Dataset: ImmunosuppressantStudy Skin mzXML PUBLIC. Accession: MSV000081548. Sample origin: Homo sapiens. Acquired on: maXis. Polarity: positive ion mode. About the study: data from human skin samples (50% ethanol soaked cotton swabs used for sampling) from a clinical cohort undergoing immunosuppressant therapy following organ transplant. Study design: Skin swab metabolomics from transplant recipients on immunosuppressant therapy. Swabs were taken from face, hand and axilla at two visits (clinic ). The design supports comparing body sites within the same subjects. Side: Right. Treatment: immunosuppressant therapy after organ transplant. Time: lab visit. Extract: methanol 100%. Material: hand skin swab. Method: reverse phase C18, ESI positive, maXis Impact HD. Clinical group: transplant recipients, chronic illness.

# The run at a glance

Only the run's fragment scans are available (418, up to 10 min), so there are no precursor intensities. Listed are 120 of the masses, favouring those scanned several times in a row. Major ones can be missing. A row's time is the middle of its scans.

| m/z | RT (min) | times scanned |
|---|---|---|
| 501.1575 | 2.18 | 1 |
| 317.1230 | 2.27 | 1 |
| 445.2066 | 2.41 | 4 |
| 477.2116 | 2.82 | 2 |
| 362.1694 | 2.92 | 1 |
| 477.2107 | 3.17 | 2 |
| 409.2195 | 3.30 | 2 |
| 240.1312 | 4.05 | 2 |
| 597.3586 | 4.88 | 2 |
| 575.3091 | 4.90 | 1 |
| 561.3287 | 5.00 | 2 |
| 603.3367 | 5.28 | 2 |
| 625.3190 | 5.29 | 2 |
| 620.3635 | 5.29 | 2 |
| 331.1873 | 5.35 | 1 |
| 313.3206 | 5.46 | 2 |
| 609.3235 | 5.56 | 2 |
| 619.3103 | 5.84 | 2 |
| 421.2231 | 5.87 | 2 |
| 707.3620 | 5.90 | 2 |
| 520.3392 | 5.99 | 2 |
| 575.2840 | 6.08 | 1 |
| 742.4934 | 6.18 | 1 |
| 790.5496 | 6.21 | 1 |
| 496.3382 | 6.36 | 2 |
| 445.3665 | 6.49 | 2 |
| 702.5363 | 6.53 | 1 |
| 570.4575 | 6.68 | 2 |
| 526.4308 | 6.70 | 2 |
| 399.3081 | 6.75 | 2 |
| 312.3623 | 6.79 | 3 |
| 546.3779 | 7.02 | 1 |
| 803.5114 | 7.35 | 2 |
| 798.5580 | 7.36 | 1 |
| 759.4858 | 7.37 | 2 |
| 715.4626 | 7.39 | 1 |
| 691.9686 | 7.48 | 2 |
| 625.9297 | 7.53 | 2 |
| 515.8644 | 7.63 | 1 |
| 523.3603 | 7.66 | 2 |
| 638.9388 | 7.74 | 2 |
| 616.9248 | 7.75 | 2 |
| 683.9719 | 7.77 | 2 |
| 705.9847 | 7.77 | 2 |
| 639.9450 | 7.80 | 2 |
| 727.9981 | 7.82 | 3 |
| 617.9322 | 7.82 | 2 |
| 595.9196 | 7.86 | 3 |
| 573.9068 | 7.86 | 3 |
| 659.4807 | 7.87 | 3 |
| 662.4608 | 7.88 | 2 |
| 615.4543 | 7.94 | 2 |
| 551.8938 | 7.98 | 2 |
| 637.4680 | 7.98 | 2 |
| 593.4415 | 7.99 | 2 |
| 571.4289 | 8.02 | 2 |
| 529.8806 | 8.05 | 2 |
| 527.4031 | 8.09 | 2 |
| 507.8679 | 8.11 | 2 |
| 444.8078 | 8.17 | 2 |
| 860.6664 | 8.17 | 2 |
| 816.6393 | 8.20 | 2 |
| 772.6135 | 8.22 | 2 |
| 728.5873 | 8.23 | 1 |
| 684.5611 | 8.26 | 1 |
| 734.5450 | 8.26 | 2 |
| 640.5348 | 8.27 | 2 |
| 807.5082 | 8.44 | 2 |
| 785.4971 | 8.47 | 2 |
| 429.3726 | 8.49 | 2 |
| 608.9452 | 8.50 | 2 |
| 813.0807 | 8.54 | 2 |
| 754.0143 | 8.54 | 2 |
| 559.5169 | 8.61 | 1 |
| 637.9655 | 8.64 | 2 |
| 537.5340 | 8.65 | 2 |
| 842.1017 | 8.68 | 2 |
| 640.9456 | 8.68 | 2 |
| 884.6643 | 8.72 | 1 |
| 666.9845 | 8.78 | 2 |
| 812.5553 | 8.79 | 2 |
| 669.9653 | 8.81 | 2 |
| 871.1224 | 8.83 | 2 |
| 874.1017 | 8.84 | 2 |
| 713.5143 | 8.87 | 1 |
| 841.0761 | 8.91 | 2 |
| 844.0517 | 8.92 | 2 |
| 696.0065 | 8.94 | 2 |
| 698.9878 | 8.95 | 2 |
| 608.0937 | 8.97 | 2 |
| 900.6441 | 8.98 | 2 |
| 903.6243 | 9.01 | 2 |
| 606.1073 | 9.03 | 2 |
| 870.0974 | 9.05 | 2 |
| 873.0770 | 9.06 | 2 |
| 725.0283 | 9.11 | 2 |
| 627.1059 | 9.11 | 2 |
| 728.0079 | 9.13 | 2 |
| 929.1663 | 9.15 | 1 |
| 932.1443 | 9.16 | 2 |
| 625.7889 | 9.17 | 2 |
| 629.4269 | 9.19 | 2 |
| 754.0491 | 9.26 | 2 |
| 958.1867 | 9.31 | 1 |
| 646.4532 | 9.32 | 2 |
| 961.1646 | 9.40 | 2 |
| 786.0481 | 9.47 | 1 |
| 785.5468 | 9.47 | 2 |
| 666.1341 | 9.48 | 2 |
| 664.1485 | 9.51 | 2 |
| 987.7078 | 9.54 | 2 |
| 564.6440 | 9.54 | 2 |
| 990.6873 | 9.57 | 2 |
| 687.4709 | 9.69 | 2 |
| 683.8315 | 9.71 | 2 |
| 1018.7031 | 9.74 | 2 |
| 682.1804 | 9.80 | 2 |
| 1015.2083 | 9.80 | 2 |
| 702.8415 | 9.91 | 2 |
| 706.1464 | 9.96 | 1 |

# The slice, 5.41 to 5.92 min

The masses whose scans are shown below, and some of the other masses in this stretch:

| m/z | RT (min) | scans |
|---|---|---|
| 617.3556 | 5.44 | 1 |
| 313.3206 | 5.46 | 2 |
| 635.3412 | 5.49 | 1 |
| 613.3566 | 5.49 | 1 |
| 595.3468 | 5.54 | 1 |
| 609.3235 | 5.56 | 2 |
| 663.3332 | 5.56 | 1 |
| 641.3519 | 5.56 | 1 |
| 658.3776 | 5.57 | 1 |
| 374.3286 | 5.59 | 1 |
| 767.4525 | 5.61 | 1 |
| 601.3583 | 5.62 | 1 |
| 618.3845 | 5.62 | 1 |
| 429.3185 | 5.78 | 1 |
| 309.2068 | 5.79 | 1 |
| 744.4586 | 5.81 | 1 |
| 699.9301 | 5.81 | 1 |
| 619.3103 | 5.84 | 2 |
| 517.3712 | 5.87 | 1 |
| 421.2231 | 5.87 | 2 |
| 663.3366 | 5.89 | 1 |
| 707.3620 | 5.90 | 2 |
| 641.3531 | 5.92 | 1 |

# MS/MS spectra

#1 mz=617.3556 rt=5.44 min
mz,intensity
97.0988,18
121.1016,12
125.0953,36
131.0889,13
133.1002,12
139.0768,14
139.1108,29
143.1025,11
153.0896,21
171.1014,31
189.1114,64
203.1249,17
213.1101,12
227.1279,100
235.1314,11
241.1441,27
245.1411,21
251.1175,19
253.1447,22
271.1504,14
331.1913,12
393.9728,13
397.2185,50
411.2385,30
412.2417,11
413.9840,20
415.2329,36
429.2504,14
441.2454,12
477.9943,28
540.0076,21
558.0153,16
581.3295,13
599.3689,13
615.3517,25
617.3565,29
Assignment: Best ion formula, uncertain: C31H53O12+. This scan alone may not settle the call.

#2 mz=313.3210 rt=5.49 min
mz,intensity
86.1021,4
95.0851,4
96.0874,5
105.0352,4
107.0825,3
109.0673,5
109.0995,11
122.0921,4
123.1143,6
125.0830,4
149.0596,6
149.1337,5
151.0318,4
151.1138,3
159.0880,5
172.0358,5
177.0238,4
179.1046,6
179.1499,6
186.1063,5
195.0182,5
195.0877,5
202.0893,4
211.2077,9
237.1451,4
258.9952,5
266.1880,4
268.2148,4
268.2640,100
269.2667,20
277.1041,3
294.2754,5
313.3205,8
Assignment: C19H41N2O+; most likely C19H40N2O as [M+H]+. No structure assigned. This scan alone may not settle the call.
Peak formulas, by exact mass:
  m/z 313.3205 C19H41N2O+ precursor
  m/z 268.2640 C17H34NO+

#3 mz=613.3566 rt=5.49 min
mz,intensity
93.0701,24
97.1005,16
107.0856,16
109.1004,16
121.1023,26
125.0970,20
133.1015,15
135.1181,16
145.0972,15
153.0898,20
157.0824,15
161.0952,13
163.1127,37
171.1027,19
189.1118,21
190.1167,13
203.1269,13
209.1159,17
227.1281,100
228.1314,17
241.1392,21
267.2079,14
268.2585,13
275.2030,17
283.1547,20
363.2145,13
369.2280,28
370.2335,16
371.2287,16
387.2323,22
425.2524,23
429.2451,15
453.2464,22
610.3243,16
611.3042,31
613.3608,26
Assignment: By mass alone: 163.1127 C11H15O+, 145.0972 C6H13N2O2+, 133.1015 C10H13+, 125.0970 C8H13O+, 109.1004 C8H13+, 107.0856 C8H11+, 97.1005 C7H13+, 93.0701 C7H9+. Formula: undetermined. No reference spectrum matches.

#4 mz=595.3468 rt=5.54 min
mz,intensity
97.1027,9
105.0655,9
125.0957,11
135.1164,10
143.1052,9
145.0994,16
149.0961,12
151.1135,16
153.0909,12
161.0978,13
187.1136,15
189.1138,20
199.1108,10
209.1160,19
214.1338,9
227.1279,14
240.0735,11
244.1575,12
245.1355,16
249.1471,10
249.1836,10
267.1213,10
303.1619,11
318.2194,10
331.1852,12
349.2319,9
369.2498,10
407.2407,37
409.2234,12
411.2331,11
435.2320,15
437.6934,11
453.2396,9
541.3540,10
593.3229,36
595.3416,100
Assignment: By mass alone: 135.1164 C10H15+, 105.0655 C3H9N2O2+. Formula: undetermined. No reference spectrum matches.

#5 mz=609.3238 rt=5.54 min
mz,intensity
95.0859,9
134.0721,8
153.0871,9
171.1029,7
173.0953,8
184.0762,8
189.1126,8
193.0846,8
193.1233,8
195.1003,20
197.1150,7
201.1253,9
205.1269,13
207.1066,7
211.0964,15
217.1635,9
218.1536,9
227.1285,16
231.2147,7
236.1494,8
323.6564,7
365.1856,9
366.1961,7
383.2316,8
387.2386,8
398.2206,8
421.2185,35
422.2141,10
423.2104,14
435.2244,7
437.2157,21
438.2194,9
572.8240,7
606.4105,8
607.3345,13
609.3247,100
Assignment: Best ion formula, uncertain: C30H50NaO11+.
Peak formulas, by exact mass:
  m/z 609.3247 C30H50NaO11+ precursor
  m/z 435.2244 C20H35O10+
  m/z 421.2185 C21H34NaO7+
  m/z 387.2386 C20H35O7+
  m/z 227.1285 C12H19O4+
  m/z 211.0964 C11H15O4+
  m/z 201.1253 C12H18NaO+
  m/z 197.1150 C9H18NaO3+
  m/z 195.1003 C9H16NaO3+
  m/z 193.1233 C12H17O2+
  m/z 193.0846 C9H14NaO3+
  m/z 189.1126 C9H17O4+
  m/z 173.0953 C12H13O+
  m/z 134.0721 C9H10O+•
  m/z 95.0859 C7H11+

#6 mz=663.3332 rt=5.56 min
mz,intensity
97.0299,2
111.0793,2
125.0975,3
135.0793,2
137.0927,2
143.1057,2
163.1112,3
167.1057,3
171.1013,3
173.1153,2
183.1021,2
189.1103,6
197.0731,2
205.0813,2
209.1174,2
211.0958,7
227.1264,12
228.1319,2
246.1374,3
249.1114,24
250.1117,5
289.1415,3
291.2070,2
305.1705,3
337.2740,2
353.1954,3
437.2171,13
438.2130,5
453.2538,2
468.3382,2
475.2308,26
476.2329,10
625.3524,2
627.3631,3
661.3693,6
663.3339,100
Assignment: C33H52NaO12+; most likely C33H52O12 as [M+Na]+. No structure assigned. This ion alone may not settle the call.
Peak formulas, by exact mass:
  m/z 663.3339 C33H52NaO12+ precursor
  m/z 337.2740 C21H37O3+
  m/z 305.1705 C16H26NaO4+
  m/z 289.1415 C15H22NaO4+
  m/z 211.0958 C11H15O4+
  m/z 209.1174 C12H17O3+
  m/z 183.1021 C10H15O3+
  m/z 171.1013 C9H15O3+
  m/z 167.1057 C10H15O2+
  m/z 163.1112 C11H15O+
  m/z 143.1057 C8H15O2+
  m/z 137.0927 C7H14NaO+

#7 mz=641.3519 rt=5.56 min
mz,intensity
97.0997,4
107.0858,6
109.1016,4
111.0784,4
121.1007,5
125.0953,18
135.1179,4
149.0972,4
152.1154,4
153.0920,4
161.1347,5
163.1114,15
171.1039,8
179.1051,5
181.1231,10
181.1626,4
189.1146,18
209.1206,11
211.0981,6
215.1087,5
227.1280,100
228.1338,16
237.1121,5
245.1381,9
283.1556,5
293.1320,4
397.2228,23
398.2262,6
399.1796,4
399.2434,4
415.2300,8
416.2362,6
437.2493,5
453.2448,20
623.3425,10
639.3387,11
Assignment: Comes out with scan 6, and the two masses fit one molecule, C33H52O12, as [M+Na]+ there and [M+H]+ here. That would make the ion C33H53O12+.
Peak formulas, by exact mass:
  m/z 623.3425 C33H51O11+
  m/z 397.2228 C21H33O7+
  m/z 293.1320 C23H17+
  m/z 283.1556 C15H23O5+
  m/z 245.1381 C12H21O5+
  m/z 237.1121 C13H17O4+
  m/z 227.1280 C12H19O4+
  m/z 181.1231 C11H17O2+
  m/z 163.1114 C11H15O+
  m/z 153.0920 C9H13O2+
  m/z 149.0972 C10H13O+
  m/z 135.1179 C10H15+
  m/z 125.0953 C8H13O+
  m/z 121.1007 C9H13+
  m/z 109.1016 C8H13+
  m/z 107.0858 C8H11+

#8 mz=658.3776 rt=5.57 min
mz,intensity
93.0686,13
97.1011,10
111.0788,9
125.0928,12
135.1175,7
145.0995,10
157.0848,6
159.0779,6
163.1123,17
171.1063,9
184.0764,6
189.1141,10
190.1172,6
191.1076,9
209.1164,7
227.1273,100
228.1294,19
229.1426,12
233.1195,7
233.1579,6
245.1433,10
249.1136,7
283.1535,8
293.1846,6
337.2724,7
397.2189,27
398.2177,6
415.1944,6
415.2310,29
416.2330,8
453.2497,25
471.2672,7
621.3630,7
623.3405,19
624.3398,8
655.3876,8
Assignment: Elutes with scan 6, and the two masses fit one molecule, C33H52O12, as [M+Na]+ there and [M+NH4]+ here. The ion is then C33H56NO12+.
Peak formulas, by exact mass:
  m/z 624.3398 C32H50NO11+
  m/z 623.3405 C33H51O11+
  m/z 453.2497 C24H37O8+
  m/z 415.2310 C21H35O8+
  m/z 415.1944 C20H31O9+
  m/z 398.2177 C20H32NO7+
  m/z 337.2724 C21H37O3+
  m/z 283.1535 C15H23O5+
  m/z 249.1136 C14H17O4+
  m/z 229.1426 C12H21O4+
  m/z 227.1273 C12H19O4+
  m/z 209.1164 C12H17O3+
  m/z 191.1076 C12H15O2+
  m/z 189.1141 C12H15NO+•
  m/z 184.0764 C12H10NO+
  m/z 163.1123 C11H15O+
  m/z 135.1175 C10H15+
  m/z 97.1011 C7H13+

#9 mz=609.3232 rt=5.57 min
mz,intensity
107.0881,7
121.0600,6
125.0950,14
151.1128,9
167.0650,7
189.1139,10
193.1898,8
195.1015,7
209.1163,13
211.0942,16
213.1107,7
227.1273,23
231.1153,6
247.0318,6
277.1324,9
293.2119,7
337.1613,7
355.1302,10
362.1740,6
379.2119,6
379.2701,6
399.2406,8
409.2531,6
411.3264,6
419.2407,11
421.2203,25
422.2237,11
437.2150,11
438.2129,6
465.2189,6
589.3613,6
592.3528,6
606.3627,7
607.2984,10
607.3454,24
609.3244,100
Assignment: Best ion formula, uncertain: C30H50NaO11+. This ion alone may not settle the call.

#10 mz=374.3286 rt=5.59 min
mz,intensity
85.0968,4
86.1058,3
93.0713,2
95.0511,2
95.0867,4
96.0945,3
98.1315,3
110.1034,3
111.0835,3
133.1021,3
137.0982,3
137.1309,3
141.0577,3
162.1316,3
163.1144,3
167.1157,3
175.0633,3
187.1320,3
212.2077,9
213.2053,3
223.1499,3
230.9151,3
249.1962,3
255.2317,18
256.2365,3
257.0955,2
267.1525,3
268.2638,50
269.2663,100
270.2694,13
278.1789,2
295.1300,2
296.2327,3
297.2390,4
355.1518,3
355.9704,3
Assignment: Best ion formula, uncertain: C21H44NO4+.

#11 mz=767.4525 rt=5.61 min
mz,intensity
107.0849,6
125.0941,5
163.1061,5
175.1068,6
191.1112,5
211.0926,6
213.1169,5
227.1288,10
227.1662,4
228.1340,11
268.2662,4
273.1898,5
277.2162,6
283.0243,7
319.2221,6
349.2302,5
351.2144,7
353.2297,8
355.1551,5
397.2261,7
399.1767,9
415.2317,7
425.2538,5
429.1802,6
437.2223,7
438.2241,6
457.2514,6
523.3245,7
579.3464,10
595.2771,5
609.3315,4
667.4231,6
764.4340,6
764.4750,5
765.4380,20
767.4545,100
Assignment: Best ion formula, uncertain: C39H68NaO13+. This ion alone may not settle the call.

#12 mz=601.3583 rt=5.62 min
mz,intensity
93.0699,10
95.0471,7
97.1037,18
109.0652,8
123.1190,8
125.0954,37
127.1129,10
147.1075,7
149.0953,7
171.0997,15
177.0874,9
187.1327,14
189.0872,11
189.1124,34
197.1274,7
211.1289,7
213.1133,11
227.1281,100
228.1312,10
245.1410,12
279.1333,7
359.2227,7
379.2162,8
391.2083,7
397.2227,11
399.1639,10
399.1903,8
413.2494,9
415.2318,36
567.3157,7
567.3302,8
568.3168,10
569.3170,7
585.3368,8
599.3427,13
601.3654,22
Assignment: By mass alone: 109.0652 C7H9O+, 93.0699 C7H9+. Formula: undetermined. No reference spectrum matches.

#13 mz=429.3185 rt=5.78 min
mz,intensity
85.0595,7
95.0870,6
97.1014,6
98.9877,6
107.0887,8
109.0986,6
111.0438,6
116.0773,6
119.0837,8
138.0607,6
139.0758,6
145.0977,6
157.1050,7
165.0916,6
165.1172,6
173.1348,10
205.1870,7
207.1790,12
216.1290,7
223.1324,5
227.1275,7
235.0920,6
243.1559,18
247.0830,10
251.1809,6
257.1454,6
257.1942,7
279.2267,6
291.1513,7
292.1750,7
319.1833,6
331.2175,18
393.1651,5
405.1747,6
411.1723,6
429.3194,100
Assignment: By mass alone: 97.1014 C7H13+. Formula: undetermined. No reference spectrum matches.

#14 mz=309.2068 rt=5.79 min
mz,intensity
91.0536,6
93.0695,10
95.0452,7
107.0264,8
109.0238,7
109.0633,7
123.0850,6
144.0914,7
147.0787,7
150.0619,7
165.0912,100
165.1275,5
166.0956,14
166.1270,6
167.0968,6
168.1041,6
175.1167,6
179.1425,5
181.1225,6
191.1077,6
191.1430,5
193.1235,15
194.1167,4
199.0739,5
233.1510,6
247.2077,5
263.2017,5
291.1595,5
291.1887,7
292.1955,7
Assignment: C18H29O4+; most likely C18H28O4 as [M+H]+. No structure assigned.
Peak formulas, by exact mass:
  m/z 263.2017 C17H27O2+
  m/z 193.1235 C12H17O2+
  m/z 191.1430 C13H19O+
  m/z 191.1077 C12H15O2+
  m/z 181.1225 C11H17O2+
  m/z 179.1425 C12H19O+
  m/z 165.1275 C11H17O+
  m/z 165.0912 C10H13O2+
  m/z 93.0695 C7H9+
  m/z 91.0536 C7H7+

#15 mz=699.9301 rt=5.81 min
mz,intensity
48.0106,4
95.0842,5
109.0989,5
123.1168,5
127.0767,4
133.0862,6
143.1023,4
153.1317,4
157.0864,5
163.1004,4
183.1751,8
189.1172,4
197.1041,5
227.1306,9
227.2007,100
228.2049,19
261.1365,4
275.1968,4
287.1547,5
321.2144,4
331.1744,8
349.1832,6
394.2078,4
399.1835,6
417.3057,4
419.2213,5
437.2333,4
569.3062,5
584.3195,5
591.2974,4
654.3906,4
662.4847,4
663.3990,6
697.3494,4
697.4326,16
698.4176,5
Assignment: By mass alone: 133.0862 C6H13O3+, 123.1168 C9H15+. Formula: undetermined. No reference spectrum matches.

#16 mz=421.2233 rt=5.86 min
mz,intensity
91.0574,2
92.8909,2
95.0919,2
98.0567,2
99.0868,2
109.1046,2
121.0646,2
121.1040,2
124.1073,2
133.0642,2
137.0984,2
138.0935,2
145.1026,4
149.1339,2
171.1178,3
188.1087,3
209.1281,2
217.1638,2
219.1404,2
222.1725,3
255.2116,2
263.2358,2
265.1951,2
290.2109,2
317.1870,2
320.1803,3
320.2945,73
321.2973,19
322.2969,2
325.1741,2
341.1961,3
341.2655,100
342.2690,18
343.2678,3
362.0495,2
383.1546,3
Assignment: [M+Na]+ of C18H38O7S; a weak lead is 2-[2-(2-dodecoxyethoxy)ethoxy]ethyl hydrogen sulfate, CCCCCCCCCCCCOCCOCCOCCOS(=O)(=O)O or something close to it. Much of the strong signal is not assigned to this ion.

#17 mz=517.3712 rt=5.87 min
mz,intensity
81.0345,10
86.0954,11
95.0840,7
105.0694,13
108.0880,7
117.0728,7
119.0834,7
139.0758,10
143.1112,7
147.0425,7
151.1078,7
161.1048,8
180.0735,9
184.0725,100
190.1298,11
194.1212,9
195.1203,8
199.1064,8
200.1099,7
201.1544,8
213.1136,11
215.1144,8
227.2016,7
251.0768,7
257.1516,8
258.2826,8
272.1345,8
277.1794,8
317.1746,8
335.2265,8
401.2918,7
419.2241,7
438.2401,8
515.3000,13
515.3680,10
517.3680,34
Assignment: By mass alone: 105.0694 C8H9+, 86.0954 C5H12N+, 81.0345 C5H5O+. Formula: undetermined. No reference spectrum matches.

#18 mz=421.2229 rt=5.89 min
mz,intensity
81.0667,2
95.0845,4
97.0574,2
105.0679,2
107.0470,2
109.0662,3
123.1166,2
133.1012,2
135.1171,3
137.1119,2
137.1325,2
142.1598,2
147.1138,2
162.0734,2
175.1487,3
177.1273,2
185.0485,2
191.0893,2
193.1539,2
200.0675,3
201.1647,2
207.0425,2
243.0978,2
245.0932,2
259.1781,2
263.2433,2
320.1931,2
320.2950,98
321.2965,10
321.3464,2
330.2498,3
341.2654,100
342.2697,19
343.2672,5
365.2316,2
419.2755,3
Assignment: [M+Na]+ of C18H38O7S; a weak lead is 2-[2-(2-dodecoxyethoxy)ethoxy]ethyl hydrogen sulfate, CCCCCCCCCCCCOCCOCCOCCOS(=O)(=O)O or something close to it. Much of the strong signal is not assigned to this ion.

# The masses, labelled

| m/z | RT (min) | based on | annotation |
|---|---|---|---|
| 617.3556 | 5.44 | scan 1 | tentatively C31H53O12+ |
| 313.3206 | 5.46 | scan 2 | probably C19H40N2O [M+H]+ |
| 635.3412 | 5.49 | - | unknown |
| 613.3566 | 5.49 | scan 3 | unknown |
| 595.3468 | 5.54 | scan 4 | unknown |
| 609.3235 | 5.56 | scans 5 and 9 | tentatively C30H50NaO11+ |
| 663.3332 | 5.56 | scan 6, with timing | probably [M+Na]+ of the molecule that gives 641.3519 (C33H52O12) |
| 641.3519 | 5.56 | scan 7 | probably C33H52O12 [M+H]+ |
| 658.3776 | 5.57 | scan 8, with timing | probably [M+NH4]+ of the molecule that gives 641.3519 (C33H52O12) |
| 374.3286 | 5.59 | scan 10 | tentatively C21H44NO4+ |
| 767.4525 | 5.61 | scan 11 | tentatively C39H68NaO13+ |
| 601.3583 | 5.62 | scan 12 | unknown |
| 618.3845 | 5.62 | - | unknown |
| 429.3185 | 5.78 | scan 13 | unknown |
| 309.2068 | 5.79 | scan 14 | probably C18H28O4 [M+H]+ |
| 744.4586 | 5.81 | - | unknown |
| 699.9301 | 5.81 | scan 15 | unknown |
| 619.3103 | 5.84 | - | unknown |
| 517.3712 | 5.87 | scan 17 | unknown |
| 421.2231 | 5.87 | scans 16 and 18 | tentatively 2-[2-(2-dodecoxyethoxy)ethoxy]ethyl hydrogen sulfate or an isomer, C18H38O7S [M+Na]+ (the spectrum may be mixed), usually a lab contaminant |
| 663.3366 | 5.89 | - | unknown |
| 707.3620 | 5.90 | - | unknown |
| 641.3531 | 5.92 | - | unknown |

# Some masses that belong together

- At 5.56 min, 3 masses probably come from one molecule, C33H52O12: 641.3519 [M+H]+, 663.3332 [M+Na]+ and 658.3776 [M+NH4]+.